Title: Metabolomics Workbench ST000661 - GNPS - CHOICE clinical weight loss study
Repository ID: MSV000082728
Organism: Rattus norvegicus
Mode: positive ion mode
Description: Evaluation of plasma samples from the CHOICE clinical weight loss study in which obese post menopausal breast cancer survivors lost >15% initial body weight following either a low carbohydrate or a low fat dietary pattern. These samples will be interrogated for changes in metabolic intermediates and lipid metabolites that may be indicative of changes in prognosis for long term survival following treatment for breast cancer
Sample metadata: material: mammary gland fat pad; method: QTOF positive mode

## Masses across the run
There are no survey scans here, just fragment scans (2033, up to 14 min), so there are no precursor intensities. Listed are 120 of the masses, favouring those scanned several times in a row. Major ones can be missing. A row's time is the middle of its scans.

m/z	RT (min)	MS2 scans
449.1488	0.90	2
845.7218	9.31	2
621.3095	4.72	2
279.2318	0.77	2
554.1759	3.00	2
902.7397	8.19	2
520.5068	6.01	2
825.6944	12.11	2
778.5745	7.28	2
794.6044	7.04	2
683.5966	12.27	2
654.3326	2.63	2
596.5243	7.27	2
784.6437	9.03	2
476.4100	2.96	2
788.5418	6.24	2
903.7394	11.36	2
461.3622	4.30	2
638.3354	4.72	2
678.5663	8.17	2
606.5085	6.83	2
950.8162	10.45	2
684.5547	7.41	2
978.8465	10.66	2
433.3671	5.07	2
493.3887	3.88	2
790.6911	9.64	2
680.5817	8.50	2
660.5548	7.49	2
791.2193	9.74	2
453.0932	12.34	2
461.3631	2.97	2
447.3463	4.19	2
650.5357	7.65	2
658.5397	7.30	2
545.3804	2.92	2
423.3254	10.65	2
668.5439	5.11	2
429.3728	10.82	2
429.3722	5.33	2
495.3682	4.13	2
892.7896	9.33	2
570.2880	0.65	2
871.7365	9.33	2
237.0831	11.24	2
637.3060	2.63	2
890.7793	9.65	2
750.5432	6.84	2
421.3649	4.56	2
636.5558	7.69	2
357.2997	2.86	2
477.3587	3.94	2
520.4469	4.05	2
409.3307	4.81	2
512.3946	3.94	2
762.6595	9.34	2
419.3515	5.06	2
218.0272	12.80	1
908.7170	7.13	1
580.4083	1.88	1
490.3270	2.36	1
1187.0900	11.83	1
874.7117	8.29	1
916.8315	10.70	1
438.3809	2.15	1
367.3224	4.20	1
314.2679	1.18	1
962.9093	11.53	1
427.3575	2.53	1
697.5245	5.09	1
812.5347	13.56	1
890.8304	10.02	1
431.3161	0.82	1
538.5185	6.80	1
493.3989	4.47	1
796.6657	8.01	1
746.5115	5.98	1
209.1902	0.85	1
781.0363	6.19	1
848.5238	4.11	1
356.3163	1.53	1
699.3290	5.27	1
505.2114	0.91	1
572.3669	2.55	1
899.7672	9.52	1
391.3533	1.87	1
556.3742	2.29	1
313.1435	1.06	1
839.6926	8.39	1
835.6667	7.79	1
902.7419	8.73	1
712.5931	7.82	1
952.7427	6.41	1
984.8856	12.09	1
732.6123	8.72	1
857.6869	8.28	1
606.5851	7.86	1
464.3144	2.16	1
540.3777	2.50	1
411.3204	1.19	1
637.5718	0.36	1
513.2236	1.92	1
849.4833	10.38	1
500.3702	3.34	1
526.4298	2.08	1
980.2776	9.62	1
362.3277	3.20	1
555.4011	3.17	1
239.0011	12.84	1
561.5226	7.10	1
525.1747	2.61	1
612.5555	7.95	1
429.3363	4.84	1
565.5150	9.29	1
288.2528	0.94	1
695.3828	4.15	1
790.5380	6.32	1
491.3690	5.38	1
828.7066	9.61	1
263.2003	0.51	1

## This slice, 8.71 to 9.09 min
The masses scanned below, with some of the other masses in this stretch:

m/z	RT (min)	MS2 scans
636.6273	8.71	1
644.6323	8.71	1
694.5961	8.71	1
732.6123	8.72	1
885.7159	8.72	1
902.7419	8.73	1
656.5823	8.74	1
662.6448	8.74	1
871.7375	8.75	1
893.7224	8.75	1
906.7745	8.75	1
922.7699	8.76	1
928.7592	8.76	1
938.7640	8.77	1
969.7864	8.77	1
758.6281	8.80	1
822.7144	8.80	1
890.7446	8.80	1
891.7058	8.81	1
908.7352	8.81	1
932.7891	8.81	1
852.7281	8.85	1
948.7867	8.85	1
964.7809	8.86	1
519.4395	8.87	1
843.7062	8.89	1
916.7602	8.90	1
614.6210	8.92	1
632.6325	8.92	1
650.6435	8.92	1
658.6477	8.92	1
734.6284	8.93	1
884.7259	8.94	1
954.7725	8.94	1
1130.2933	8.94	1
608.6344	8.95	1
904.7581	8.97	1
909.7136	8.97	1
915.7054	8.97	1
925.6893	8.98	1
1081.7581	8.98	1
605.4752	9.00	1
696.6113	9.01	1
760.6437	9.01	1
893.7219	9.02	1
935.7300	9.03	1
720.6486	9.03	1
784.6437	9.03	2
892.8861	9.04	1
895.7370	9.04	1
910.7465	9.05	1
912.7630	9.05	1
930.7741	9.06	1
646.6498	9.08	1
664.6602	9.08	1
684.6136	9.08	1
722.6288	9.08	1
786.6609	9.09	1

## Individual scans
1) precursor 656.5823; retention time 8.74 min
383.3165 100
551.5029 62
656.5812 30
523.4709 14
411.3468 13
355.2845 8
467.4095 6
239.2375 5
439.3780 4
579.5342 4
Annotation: [M+NH4]+ of TG 36:0, C39H74O6 (rule-based lipid annotation).
Assigned peaks:
  239.2375: C16H31O+
  355.2845: C21H39O4+
  383.3165: C23H43O4+
  411.3468: C25H47O4+
  439.3780: C27H51O4+
  467.4095: C29H55O4+ loss of C10H23NO2
  523.4709: C33H63O4+ loss of C6H15NO2
  551.5029: C35H67O4+ loss of C4H11NO2
  656.5812: precursor

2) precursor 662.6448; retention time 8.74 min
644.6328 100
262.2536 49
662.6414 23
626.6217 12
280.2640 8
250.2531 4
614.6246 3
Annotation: Ion C43H84NO3+, likely [M+H]+ of C43H83NO3; structure open. Estimated probability 0.98.
Assigned peaks:
  250.2531: C17H32N+
  262.2536: C18H32N+
  280.2640: C18H34NO+
  626.6217: C43H80NO+ loss of 2 H2O
  644.6328: C43H82NO2+ loss of H2O
  662.6414: precursor

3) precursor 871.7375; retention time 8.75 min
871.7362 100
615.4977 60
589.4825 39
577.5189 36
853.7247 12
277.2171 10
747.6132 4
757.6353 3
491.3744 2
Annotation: Best ion formula, uncertain: C55H99O7+.
Assigned peaks:
  277.2171: C18H29O2+
  577.5189: C37H69O4+
  589.4825: C37H65O5+
  615.4977: C39H67O5+
  747.6132: C46H83O7+ loss of C9H16
  757.6353: C48H85O6+ loss of C7H14O
  871.7362: precursor

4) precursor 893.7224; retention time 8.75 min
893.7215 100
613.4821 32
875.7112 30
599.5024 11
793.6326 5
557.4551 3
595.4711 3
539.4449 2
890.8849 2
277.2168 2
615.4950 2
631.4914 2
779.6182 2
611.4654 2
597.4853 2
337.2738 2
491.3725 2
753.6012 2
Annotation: Best ion formula, uncertain: C57H97O7+.
Assigned peaks:
  277.2168: C18H29O2+
  337.2738: C21H37O3+
  491.3725: C30H51O5+
  539.4449: C36H59O3+
  557.4551: C36H61O4+
  595.4711: C39H63O4+
  599.5024: C39H67O4+
  611.4654: C39H63O5+
  613.4821: C39H65O5+
  631.4914: C39H67O6+
  753.6012: C48H81O6+ loss of C9H16O
  779.6182: C50H83O6+ loss of C7H14O
  793.6326: C51H85O6+ loss of C6H12O
  875.7112: C57H95O6+ loss of H2O
  893.7215: precursor

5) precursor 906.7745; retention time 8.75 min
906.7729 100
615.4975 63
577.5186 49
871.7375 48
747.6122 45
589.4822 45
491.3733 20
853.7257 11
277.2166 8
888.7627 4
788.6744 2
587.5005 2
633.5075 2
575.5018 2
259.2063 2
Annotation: Ion formula C55H104NO8+; adduct and structure open. Estimated probability 0.99.
Assigned peaks:
  277.2166: C18H29O2+
  491.3733: C30H51O5+
  577.5186: C37H69O4+
  589.4822: C37H65O5+
  747.6122: C46H83O7+ loss of C9H21NO
  853.7257: C55H97O6+ loss of 2 H2O + NH3
  871.7375: C55H99O7+ loss of H2O + NH3
  888.7627: C55H102NO7+ loss of H2O
  906.7729: precursor

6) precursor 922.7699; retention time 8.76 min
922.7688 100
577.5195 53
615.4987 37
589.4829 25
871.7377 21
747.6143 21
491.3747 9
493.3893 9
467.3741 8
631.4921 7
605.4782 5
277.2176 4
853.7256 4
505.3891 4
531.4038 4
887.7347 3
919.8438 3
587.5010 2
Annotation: Best ion formula, uncertain: C55H104NO9+.
Assigned peaks:
  277.2176: C18H29O2+
  467.3741: C28H51O5+
  491.3747: C30H51O5+
  493.3893: C30H53O5+
  505.3891: C31H53O5+
  577.5195: C37H69O4+
  589.4829: C37H65O5+
  605.4782: C37H65O6+
  747.6143: C46H83O7+ loss of C9H21NO2
  887.7347: C55H99O8+ loss of H2O + NH3
  922.7688: precursor

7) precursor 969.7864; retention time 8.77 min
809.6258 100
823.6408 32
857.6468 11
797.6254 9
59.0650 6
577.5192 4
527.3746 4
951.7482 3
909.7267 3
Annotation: Ion formula C59H105N2O8+; adduct and structure open. This ion alone may not settle the call.

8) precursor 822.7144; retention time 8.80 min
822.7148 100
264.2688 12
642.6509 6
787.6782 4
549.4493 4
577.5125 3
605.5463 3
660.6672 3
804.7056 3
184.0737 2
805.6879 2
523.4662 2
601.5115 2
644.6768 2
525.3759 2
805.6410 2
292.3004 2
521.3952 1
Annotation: Best ion formula, uncertain: C50H96NO7+. A better scan would help confirm this.

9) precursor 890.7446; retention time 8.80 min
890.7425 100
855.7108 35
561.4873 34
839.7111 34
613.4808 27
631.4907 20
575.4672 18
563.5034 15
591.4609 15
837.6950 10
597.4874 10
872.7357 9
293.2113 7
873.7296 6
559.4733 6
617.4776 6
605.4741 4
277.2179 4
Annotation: Best ion formula, uncertain: C54H100NO8+. Estimated probability 0.77.
Assigned peaks:
  277.2179: C18H29O2+
  293.2113: C18H29O3+
  559.4733: C36H63O4+
  561.4873: C36H65O4+
  563.5034: C36H67O4+
  575.4672: C36H63O5+
  591.4609: C36H63O6+
  617.4776: C38H65O6+
  837.6950: C54H93O6+ loss of 2 H2O + NH3
  855.7108: C54H95O7+ loss of H2O + NH3
  872.7357: C54H98NO7+ loss of H2O
  890.7425: precursor

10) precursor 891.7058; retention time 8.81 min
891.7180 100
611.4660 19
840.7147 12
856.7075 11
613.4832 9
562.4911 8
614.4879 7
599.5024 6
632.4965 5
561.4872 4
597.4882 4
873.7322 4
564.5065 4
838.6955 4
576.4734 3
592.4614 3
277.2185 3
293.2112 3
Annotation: Best ion formula, uncertain: C55H96NaO7+.
Assigned peaks:
  277.2185: C18H29O2+
  614.4879: C37H67NaO5+•

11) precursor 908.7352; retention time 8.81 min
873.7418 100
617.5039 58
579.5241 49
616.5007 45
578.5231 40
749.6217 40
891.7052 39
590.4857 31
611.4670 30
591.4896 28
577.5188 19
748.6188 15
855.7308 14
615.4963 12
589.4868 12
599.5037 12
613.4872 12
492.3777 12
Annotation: Best ion formula, uncertain: C57H98NO7+. Estimated probability 0.49.
Assigned peaks:
  492.3777: C37H48+•
  577.5188: C37H69O4+
  591.4896: C36H65NO5+•
  599.5037: C39H67O4+
  611.4670: C39H63O5+
  613.4872: C39H65O5+
  615.4963: C39H67O5+
  617.5039: C38H67NO5+•
  748.6188: C46H84O7+•
  749.6217: C45H83NO7+•
  855.7308: C54H97NO6+•
  891.7052: C57H95O7+ loss of NH3

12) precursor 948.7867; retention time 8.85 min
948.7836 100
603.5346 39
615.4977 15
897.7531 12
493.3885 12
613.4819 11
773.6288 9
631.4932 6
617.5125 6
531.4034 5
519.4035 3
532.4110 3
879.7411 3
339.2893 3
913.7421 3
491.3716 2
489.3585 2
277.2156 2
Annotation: Best ion formula, uncertain: C57H106NO9+.
Assigned peaks:
  277.2156: C18H29O2+
  339.2893: C21H39O3+
  489.3585: C30H49O5+
  493.3885: C30H53O5+
  519.4035: C32H55O5+
  531.4034: C33H55O5+
  603.5346: C39H71O4+
  615.4977: C39H67O5+
  617.5125: C39H69O5+
  631.4932: C39H67O6+
  773.6288: C48H85O7+ loss of C9H21NO2
  948.7836: precursor

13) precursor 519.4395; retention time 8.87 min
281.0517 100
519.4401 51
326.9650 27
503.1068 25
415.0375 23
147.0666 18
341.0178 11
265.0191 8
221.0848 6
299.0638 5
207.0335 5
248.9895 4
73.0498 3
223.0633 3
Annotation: Reads as siloxane background ion. Estimated probability 0.95.

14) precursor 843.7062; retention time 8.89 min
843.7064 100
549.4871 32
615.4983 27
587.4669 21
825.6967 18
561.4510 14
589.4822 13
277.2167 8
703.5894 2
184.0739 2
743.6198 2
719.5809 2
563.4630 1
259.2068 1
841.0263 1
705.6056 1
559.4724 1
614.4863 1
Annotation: Best ion formula, uncertain: C53H95O7+. This ion alone may not settle the call. Estimated probability 0.88.
Assigned peaks:
  259.2068: C18H27O+
  277.2167: C18H29O2+
  549.4871: C35H65O4+
  561.4510: C35H61O5+
  587.4669: C37H63O5+
  589.4822: C37H65O5+
  615.4983: C39H67O5+
  703.5894: C44H79O6+ loss of C9H16O
  719.5809: C44H79O7+ loss of C9H16
  743.6198: C47H83O6+ loss of C6H12O
  825.6967: C53H93O6+ loss of H2O
  843.7064: precursor

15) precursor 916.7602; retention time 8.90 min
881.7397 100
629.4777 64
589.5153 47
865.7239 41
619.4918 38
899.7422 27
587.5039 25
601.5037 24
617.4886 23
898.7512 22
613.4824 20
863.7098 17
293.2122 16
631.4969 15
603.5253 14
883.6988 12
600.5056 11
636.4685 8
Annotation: Best ion formula, uncertain: C56H102NO8+. A better scan would help confirm this. Estimated probability 0.87.
Assigned peaks:
  293.2122: C18H29O3+
  587.5039: C38H67O4+
  601.5037: C35H69O7+
  603.5253: C38H69NO4+•
  613.4824: C39H65O5+
  619.4918: C38H67O6+
  629.4777: C39H65O6+
  631.4969: C39H67O6+
  863.7098: C56H95O6+ loss of 2 H2O + NH3
  898.7512: C56H100NO7+ loss of H2O

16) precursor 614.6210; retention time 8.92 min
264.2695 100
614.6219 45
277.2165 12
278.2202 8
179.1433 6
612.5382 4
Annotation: Best ion formula, uncertain: C42H80NO+. A better scan would help confirm this. Estimated probability 0.70.
Assigned peaks:
  179.1433: C12H19O+
  264.2695: C18H34N+
  614.6219: precursor

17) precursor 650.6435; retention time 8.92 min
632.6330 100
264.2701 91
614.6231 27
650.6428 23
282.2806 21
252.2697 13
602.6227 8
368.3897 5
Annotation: Fragments are those of a ceramide. Mass fits Cer 18:1;O2/24:0, C42H83NO3, as [M+H]+.
Assigned peaks:
  252.2697: C17H34N+
  264.2701: C18H34N+
  282.2806: C18H36NO+
  368.3897: C24H50NO+
  602.6227: C41H80NO+ loss of CH4O2
  614.6231: C42H80NO+ loss of 2 H2O
  632.6330: C42H82NO2+ loss of H2O
  650.6428: precursor

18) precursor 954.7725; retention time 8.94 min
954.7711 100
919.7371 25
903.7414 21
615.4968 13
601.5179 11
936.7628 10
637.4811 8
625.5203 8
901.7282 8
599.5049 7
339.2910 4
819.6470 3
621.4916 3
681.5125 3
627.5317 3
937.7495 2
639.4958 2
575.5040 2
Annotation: Precursor loses H2O to 936.7628, H2O + NH3 to 919.7371.

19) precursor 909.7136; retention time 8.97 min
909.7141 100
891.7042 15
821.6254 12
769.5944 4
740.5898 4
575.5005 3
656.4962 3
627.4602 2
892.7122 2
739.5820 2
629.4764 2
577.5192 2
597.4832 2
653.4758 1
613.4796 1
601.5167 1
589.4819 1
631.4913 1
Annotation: Best ion formula, uncertain: C55H98NaO8+.
Assigned peaks:
  575.5005: C35H68NaO4+
  597.4832: C37H66NaO4+
  601.5167: C37H70NaO4+
  613.4796: C37H66NaO5+
  653.4758: C39H66NaO6+
  739.5820: C45H80NaO6+ loss of C10H18O2
  740.5898: C45H81NaO6+•
  769.5944: C46H82NaO7+ loss of C9H16O
  821.6254: C50H86NaO7+ loss of C5H12O
  891.7042: C55H96NaO7+ loss of H2O
  892.7122: C55H97NaO7+•
  909.7141: precursor

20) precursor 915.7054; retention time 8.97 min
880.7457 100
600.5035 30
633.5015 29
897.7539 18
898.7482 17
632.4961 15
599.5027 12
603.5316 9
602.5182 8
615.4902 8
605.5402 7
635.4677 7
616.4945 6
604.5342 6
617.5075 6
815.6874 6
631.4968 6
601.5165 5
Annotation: Ion formula C57H96NaO7+; adduct and structure open. This ion alone may not settle the call.

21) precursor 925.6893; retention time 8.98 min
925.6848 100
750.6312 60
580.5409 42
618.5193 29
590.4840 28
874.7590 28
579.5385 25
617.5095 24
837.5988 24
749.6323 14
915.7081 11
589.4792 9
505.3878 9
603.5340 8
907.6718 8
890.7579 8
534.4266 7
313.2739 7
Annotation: Best ion formula, uncertain: C55H98KO8+.
Assigned peaks:
  313.2739: C19H37O3+
  505.3878: C31H53O5+
  534.4266: C33H58O5+•
  579.5385: C37H71O4+
  589.4792: C39H66KO+
  590.4840: C39H67KO+•
  603.5340: C39H71O4+
  617.5095: C41H70KO+
  618.5193: C41H71KO+•
  749.6323: C46H85O7+ loss of C9H13KO
  750.6312: C48H87KO3+•
  837.5988: C50H86KO7+ loss of C5H12O
  925.6848: precursor

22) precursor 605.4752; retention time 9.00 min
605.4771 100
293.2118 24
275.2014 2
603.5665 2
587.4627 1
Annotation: Best ion formula, uncertain: C37H65O6+. Estimated probability 0.75.
Assigned peaks:
  275.2014: C18H27O2+
  293.2118: C18H29O3+
  605.4771: precursor

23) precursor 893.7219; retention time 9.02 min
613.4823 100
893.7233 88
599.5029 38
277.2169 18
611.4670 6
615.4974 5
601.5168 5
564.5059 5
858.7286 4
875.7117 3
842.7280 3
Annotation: Best ion formula, uncertain: C57H97O7+.
Assigned peaks:
  277.2169: C18H29O2+
  599.5029: C39H67O4+
  601.5168: C39H69O4+
  611.4670: C39H63O5+
  613.4823: C39H65O5+
  615.4974: C39H67O5+
  893.7233: precursor

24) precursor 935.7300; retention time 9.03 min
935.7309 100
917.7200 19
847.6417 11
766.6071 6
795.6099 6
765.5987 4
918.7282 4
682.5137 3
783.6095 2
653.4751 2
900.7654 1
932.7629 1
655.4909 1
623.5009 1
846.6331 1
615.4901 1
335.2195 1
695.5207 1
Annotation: Best ion formula, uncertain: C57H100NaO8+.
Assigned peaks:
  623.5009: C39H68NaO4+
  682.5137: C41H71NaO6+•
  765.5987: C47H82NaO6+ loss of C10H18O2
  766.6071: C47H83NaO6+•
  783.6095: C47H84NaO7+ loss of C10H16O
  795.6099: C48H84NaO7+ loss of C9H16O
  847.6417: C52H88NaO7+ loss of C5H12O
  917.7200: C57H98NaO7+ loss of H2O
  918.7282: C57H99NaO7+•
  935.7309: precursor

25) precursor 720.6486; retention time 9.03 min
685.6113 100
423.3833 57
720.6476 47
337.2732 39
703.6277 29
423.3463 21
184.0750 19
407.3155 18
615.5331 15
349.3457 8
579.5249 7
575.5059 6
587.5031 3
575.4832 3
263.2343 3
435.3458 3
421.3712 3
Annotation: Fragments are those of a diacylglycerol. Mass fits DG 18:2_24:1, C45H82O5, as [M+NH4]+.
Assigned peaks:
  337.2732: C21H37O3+
  349.3457: C24H45O+
  407.3155: C25H43O4+
  423.3463: C26H47O4+
  423.3833: C27H51O3+
  575.5059: C37H67O4+ loss of C8H19NO
  685.6113: C45H81O4+ loss of H2O + NH3
  703.6277: C45H83O5+ loss of NH3
  720.6476: precursor

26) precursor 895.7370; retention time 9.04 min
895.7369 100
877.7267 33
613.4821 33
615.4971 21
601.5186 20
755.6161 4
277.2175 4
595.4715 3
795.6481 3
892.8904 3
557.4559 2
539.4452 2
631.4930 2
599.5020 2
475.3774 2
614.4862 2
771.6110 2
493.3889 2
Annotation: Best ion formula, uncertain: C57H99O7+.
Assigned peaks:
  277.2175: C18H29O2+
  475.3774: C30H51O4+
  493.3889: C30H53O5+
  539.4452: C36H59O3+
  557.4559: C36H61O4+
  595.4715: C39H63O4+
  599.5020: C39H67O4+
  601.5186: C39H69O4+
  613.4821: C39H65O5+
  615.4971: C39H67O5+
  631.4930: C39H67O6+
  755.6161: C48H83O6+ loss of C9H16O
  771.6110: C48H83O7+ loss of C9H16
  795.6481: C51H87O6+ loss of C6H12O
  877.7267: C57H97O6+ loss of H2O
  895.7369: precursor

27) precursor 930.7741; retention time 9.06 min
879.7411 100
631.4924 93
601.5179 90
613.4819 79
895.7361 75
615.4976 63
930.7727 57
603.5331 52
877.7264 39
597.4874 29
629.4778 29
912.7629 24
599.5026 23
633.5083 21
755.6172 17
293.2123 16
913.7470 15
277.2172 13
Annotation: Ion formula C57H104NO8+; adduct and structure open. Estimated probability 0.99. Class: Glycerolipids.
Assigned peaks:
  277.2172: C18H29O2+
  293.2123: C18H29O3+
  597.4874: C39H65O4+
  599.5026: C39H67O4+
  601.5179: C39H69O4+
  603.5331: C39H71O4+
  613.4819: C39H65O5+
  615.4976: C39H67O5+
  629.4778: C39H65O6+
  631.4924: C39H67O6+
  633.5083: C39H69O6+
  755.6172: C48H83O6+ loss of C9H21NO2
  877.7264: C57H97O6+ loss of 2 H2O + NH3
  895.7361: C57H99O7+ loss of H2O + NH3
  912.7629: C57H102NO7+ loss of H2O
  913.7470: C57H101O8+ loss of NH3
  930.7727: precursor

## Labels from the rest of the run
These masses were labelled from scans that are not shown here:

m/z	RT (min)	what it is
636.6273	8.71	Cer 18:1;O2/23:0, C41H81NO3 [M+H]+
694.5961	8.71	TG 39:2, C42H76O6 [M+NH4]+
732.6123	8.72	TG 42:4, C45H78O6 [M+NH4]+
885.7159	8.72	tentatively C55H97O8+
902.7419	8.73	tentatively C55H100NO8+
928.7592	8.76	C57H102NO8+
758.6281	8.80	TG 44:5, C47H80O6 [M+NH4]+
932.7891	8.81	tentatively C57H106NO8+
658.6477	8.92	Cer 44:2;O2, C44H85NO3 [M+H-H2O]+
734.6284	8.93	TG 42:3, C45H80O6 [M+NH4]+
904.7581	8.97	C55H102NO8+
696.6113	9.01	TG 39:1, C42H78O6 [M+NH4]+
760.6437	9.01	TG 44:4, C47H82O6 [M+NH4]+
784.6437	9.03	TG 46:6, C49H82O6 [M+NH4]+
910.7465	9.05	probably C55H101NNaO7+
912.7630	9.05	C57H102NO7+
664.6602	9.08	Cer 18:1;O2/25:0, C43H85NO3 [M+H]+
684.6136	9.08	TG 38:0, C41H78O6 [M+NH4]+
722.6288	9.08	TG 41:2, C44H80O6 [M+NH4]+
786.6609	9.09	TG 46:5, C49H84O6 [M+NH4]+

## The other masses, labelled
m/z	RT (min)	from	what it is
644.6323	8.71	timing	probably [M+H-H2O]+ of the molecule that gives 662.6448 (C43H83NO3)
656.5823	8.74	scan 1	TG 36:0, C39H74O6 [M+NH4]+
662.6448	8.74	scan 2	probably C43H83NO3 [M+H]+
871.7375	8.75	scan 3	tentatively C55H99O7+
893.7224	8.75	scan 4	tentatively C57H97O7+
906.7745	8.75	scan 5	C55H104NO8+
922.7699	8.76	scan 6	tentatively C55H104NO9+
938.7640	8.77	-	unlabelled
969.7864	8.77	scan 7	probably C59H105N2O8+
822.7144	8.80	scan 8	tentatively C50H96NO7+
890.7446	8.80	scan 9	tentatively C54H100NO8+
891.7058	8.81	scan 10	tentatively C55H96NaO7+
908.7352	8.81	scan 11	tentatively C57H98NO7+
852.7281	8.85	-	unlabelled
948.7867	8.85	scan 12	tentatively C57H106NO9+
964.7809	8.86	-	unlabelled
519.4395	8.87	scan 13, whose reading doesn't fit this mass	unlabelled
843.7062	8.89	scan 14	tentatively C53H95O7+
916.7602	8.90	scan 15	tentatively C56H102NO8+
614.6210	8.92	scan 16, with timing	probably [M+H-2H2O]+ of the molecule that gives 650.6435 (Cer 18:1;O2/24:0)
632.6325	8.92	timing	probably [M+H-H2O]+ of the molecule that gives 650.6435 (Cer 18:1;O2/24:0)
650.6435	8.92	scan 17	Cer 18:1;O2/24:0, C42H83NO3 [M+H]+
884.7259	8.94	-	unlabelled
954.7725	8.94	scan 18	unlabelled
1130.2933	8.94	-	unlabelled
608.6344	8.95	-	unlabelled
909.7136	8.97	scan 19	tentatively C55H98NaO8+
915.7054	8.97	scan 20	probably C57H96NaO7+
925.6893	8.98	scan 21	tentatively C55H98KO8+
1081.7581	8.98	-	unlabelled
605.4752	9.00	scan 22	tentatively C37H65O6+
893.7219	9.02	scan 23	tentatively C57H97O7+
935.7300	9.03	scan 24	tentatively C57H100NaO8+
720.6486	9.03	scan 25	DG 18:2_24:1, C45H82O5 [M+NH4]+
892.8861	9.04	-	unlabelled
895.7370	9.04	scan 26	tentatively C57H99O7+
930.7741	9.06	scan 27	C57H104NO8+
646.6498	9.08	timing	probably [M+H-H2O]+ of the molecule that gives 664.6602 (Cer 18:1;O2/25:0)

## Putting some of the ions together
- At 8.74 min, 2 masses probably come from one molecule, C43H83NO3: 662.6448 [M+H]+ and 644.6323 [M+H-H2O]+.
- At 8.92 min, 3 masses probably come from one molecule, Cer 18:1;O2/24:0 (C42H83NO3): 650.6435 [M+H]+, 632.6325 [M+H-H2O]+ and 614.6210 [M+H-2H2O]+.
- At 9.08 min, 2 masses probably come from one molecule, Cer 18:1;O2/25:0 (C43H85NO3): 664.6602 [M+H]+ and 646.6498 [M+H-H2O]+.